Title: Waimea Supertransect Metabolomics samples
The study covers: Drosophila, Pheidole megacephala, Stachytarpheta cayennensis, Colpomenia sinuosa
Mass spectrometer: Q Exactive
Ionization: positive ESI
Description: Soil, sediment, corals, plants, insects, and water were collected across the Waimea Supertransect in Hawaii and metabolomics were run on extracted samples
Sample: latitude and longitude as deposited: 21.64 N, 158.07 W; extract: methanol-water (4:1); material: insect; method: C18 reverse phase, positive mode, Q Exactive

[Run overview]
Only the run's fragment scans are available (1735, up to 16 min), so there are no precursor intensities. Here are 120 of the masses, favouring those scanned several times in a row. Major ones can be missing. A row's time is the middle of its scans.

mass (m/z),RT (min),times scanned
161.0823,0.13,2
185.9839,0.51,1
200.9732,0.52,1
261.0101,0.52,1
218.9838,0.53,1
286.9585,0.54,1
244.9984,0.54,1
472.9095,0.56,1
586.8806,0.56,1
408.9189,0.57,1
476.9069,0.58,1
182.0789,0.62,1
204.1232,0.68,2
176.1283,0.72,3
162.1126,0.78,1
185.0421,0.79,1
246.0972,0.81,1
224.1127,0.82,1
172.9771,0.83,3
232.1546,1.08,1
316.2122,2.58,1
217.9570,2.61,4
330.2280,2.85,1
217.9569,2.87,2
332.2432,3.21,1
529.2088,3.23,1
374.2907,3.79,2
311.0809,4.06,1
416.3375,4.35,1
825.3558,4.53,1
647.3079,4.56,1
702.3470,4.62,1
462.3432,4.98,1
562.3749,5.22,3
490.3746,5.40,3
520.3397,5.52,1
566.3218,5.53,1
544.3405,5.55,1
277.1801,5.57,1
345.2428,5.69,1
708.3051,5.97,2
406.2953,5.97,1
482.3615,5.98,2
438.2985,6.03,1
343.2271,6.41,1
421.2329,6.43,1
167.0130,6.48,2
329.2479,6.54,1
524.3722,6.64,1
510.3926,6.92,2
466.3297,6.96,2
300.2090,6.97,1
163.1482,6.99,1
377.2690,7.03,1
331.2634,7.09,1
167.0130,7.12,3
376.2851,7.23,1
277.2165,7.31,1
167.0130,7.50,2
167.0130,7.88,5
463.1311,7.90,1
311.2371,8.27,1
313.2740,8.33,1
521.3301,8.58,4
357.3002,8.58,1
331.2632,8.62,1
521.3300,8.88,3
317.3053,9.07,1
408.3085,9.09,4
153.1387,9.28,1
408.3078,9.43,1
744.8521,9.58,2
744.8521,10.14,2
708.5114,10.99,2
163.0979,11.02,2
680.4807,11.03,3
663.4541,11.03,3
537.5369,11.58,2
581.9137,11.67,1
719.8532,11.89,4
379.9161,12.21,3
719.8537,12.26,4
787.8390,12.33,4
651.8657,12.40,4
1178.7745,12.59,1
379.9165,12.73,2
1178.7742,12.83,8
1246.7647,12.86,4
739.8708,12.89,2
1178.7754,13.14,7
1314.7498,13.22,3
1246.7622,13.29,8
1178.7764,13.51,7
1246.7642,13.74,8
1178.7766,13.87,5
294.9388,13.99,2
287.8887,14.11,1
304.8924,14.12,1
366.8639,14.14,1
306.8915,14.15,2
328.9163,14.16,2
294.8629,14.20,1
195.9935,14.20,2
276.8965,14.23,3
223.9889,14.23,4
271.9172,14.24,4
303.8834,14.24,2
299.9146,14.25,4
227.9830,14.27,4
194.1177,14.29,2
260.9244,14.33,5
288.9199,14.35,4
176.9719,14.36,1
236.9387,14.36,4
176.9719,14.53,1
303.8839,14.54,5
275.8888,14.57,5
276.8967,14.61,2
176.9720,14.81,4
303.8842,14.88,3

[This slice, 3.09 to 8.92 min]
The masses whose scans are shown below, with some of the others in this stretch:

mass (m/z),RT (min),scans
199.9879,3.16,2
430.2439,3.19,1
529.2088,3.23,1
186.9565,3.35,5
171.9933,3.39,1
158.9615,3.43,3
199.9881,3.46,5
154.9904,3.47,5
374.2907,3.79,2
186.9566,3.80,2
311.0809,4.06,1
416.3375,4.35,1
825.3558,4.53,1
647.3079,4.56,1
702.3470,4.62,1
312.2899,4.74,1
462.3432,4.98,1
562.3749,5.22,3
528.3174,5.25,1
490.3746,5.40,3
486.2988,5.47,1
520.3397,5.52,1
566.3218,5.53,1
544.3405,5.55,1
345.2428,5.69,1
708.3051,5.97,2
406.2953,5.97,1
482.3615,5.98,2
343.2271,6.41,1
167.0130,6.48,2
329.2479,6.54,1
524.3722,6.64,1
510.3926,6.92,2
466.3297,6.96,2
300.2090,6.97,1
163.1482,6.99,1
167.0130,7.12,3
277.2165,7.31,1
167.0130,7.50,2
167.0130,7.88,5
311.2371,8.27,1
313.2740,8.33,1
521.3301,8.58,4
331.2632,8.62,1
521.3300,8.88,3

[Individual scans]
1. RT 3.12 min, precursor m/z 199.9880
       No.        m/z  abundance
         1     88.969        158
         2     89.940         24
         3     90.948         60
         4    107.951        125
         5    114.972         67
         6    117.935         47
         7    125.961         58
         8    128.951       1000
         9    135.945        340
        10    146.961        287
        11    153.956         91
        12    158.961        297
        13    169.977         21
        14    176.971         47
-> Reads as inorganic or metal-containing ion.

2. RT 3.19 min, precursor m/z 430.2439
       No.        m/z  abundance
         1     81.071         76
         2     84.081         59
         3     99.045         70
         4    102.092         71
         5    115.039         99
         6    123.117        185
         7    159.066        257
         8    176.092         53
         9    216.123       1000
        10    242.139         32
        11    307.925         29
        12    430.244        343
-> [M+H]+ of C21H35NO8, probably COC(=O)CCC(=O)OCCN1C(C)(C)CC(OC(=O)CCC(=O)OC)CC1(C)C. Class: Carboxylic acids and derivatives.
Annotated peaks:
m/z 81.071 C6H9+
m/z 84.081 C5H10N+ tetrahydropyridinium (piperidine type)
m/z 99.045 C5H7O2+
m/z 102.092 C5H12NO+
m/z 115.039 C5H7O3+
m/z 123.117 C9H15+
m/z 159.066 C7H11O4+
m/z 176.092 C7H14NO4+
m/z 216.123 C10H18NO4+
m/z 430.244 C21H36NO8+ precursor
Candidates for C21H35NO8 [M+H]+, with the chance of each:
COC(=O)CCC(=O)OCCN1C(C)(C)CC(OC(=O)CCC(=O)OC)CC1(C)C, p=0.78
something else, p=0.22

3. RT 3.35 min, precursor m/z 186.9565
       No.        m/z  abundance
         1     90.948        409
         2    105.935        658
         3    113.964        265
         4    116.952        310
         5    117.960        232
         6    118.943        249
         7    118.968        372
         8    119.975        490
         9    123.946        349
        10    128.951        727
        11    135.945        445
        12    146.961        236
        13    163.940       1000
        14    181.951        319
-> Reads as inorganic or metal-containing ion.

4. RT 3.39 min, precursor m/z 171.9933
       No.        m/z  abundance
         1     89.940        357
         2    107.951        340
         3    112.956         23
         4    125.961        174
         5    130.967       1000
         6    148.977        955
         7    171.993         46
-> Reads as inorganic or metal-containing ion.

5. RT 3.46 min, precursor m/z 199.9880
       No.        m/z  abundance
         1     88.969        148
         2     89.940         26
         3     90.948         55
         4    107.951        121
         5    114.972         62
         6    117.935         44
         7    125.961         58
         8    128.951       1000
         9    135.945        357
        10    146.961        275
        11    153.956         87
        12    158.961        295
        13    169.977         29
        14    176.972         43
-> Reads as inorganic or metal-containing ion.

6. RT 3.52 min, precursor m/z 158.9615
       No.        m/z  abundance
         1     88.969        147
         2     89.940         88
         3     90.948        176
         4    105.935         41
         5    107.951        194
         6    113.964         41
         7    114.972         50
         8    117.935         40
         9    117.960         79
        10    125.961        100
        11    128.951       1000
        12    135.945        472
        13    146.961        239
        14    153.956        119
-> Reads as salt cluster ion.

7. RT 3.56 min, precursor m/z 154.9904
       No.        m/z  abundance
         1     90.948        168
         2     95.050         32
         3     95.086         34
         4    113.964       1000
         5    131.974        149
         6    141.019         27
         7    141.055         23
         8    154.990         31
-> Probably not a sample metabolite as such: iron adduct ion, FeC4H7N2O+.

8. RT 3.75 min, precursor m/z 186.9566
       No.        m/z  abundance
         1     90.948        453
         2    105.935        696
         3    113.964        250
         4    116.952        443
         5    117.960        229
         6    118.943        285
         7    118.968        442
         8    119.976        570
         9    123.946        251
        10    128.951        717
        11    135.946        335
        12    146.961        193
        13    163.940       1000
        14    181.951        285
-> Reads as inorganic or metal-containing ion.

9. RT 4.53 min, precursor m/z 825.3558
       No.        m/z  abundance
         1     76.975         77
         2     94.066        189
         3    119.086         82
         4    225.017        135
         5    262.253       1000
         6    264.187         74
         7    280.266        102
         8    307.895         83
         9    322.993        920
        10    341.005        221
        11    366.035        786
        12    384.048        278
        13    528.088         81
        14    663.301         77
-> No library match. No confident formula.

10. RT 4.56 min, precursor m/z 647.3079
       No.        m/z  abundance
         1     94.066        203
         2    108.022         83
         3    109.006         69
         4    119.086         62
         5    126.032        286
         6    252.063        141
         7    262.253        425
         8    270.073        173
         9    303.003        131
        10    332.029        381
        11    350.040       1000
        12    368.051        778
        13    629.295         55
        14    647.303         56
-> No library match. No confident formula.

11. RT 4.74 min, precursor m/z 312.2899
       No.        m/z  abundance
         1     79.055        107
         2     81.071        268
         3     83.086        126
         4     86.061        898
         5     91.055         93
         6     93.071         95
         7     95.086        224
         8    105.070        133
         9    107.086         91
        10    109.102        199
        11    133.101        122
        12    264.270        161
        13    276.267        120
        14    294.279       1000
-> Tentatively the lipid SPB 19:2;O2 (C19H37NO2, [M+H]+).
Annotated peaks:
m/z 79.055 C6H7+
m/z 81.071 C6H9+
m/z 83.086 C6H11+
m/z 86.061 C4H8NO+
m/z 91.055 C7H7+
m/z 93.071 C7H9+
m/z 95.086 C7H11+
m/z 105.070 C8H9+
m/z 107.086 C8H11+
m/z 109.102 C8H13+
m/z 133.101 C10H13+
m/z 264.270 C18H34N+ (CH4O2 lost)
m/z 294.279 C19H36NO+ (H2O lost)

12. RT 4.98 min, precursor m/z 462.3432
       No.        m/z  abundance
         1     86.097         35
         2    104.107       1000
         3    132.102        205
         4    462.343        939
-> [M+H]+ of C24H47NO7; a weak lead is LDGCC 14:0, CCCCCCCCCCCCCC(=O)OCC(O)COC(OCC[N+](C)(C)C)C(=O)[O-] or something close to it.
Annotated peaks:
m/z 104.107 C5H14NO+
m/z 132.102 C6H14NO2+
m/z 462.343 C24H48NO7+ precursor

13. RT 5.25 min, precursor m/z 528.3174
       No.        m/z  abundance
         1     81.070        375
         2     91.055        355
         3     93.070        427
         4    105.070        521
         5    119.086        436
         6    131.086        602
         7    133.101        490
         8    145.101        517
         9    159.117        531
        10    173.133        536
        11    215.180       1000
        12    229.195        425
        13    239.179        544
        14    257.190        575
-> Ion formula probably C27H46NO9+.
Annotated peaks:
m/z 81.070 C6H9+
m/z 91.055 C7H7+
m/z 93.070 C7H9+
m/z 105.070 C8H9+
m/z 119.086 C9H11+
m/z 131.086 C10H11+
m/z 133.101 C10H13+
m/z 145.101 C11H13+
m/z 159.117 C12H15+
m/z 173.133 C13H17+
m/z 215.180 C16H23+
m/z 229.195 C17H25+
m/z 239.179 C18H23+

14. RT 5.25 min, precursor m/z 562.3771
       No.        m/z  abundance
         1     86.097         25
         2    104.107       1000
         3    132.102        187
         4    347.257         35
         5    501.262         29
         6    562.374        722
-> [M+H]+ of C32H51NO7; a weak lead is LDGCC 22:6, CCC=CCC=CCC=CCC=CCC=CCC=CCCC(=O)OCC(O)COC(OCC[N+](C)(C)C)C(=O)[O-] or something close to it.
Annotated peaks:
m/z 104.107 C5H14NO+
m/z 132.102 C6H14NO2+
m/z 562.374 C32H52NO7+ precursor

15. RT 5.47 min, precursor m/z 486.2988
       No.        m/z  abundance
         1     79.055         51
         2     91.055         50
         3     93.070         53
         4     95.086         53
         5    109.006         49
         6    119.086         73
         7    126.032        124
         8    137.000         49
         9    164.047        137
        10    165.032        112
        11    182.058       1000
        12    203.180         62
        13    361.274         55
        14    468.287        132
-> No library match. Formula candidates: C25H45NO6P+ 0.82. Top candidate: [M+H]+ of C25H44NO6P. Under C25H45NO6P+: fragments: 468.287 C25H43NO5P+, 361.274 C23H37O3+, 203.180 C15H23+, 182.058 C5H13NO4P+, 165.032 C5H10O4P+, 164.047 C5H11NO3P+, 137.000 C3H6O4P+, 126.032 C2H9NO3P+, 119.086 C9H11+, 109.006 C2H6O3P+, 95.086 C7H11+, 93.070 C7H9+, 91.055 C7H7+, 79.055 C6H7+.

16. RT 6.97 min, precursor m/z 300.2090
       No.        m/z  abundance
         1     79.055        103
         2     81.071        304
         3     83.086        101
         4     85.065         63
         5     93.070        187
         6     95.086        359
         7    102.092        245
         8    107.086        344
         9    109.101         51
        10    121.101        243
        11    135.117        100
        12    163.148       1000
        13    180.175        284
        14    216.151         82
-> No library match. Formula candidates: C16H31NO2P+ 0.78. Top candidate: [M+H]+ of C16H30NO2P.

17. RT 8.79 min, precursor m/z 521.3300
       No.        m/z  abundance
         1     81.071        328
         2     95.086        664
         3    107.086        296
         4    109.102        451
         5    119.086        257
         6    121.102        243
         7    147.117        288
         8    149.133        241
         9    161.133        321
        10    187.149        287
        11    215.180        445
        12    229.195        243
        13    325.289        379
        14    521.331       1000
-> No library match. Formula candidates: C30H49O5S+ 0.85. Under C30H49O5S+: fragment formulas: 325.289 C24H37+, 229.195 C17H25+, 215.180 C16H23+, 187.149 C14H19+, 161.133 C12H17+, 149.133 C11H17+, 147.117 C11H15+, 121.102 C9H13+, 119.086 C9H11+, 109.102 C8H13+, 107.086 C8H11+, 95.086 C7H11+, 81.071 C6H9+.

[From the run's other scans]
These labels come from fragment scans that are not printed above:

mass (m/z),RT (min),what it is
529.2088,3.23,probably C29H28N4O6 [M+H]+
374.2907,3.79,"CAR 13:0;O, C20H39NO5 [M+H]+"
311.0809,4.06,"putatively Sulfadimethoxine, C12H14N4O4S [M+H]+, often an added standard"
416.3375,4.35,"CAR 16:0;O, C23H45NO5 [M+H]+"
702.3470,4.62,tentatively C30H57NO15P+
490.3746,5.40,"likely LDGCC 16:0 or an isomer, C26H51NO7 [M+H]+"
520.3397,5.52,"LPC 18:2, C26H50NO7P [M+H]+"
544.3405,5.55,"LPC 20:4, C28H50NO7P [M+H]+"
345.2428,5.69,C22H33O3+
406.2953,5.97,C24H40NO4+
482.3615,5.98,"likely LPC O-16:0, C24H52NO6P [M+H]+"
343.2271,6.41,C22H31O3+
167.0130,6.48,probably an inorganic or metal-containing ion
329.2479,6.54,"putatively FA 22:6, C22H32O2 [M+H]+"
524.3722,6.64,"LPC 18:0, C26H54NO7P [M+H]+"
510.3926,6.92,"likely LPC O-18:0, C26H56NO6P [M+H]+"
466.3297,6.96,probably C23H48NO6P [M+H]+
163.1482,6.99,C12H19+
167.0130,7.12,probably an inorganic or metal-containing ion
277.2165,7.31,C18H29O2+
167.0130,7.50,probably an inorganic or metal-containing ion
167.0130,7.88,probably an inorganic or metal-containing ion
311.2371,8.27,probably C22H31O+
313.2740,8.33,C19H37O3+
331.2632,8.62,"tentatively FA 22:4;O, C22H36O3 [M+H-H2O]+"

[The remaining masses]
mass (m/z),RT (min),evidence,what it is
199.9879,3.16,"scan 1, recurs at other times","probably an inorganic or metal-containing ion (perhaps background, or a peak's tail)"
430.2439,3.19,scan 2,"likely COC(=O)CCC(=O)OCCN1C(C)(C)CC(OC(=O)CCC(=O)OC)CC1(C)C, C21H35NO8 [M+H]+, usually a lab contaminant"
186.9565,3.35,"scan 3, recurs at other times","probably an inorganic or metal-containing ion (perhaps background, or a peak's tail)"
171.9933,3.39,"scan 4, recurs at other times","probably an inorganic or metal-containing ion (perhaps background, or a peak's tail)"
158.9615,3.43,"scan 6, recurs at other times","probably a salt cluster ion (perhaps background, or a peak's tail)"
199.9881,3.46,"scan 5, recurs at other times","probably an inorganic or metal-containing ion (perhaps background, or a peak's tail)"
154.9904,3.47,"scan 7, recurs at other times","probably an iron adduct ion (perhaps background, or a peak's tail)"
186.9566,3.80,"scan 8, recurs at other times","probably an inorganic or metal-containing ion (perhaps background, or a peak's tail)"
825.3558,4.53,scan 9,unknown
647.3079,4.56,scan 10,unknown
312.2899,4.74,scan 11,"tentatively SPB 19:2;O2, C19H37NO2 [M+H]+"
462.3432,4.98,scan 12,"tentatively LDGCC 14:0 or an isomer, C24H47NO7 [M+H]+"
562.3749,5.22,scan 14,"tentatively LDGCC 22:6 or an isomer, C32H51NO7 [M+H]+"
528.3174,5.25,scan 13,tentatively C27H46NO9+
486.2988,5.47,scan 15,unknown
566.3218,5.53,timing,probably [M+Na]+ of the molecule that gives 544.3405 (LPC 20:4)
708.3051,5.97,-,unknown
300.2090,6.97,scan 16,unknown
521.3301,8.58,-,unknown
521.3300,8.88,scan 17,unknown

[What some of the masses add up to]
- At 5.55 min, 2 masses probably come from one molecule, LPC 20:4 (C28H50NO7P): 544.3405 [M+H]+ and 566.3218 [M+Na]+.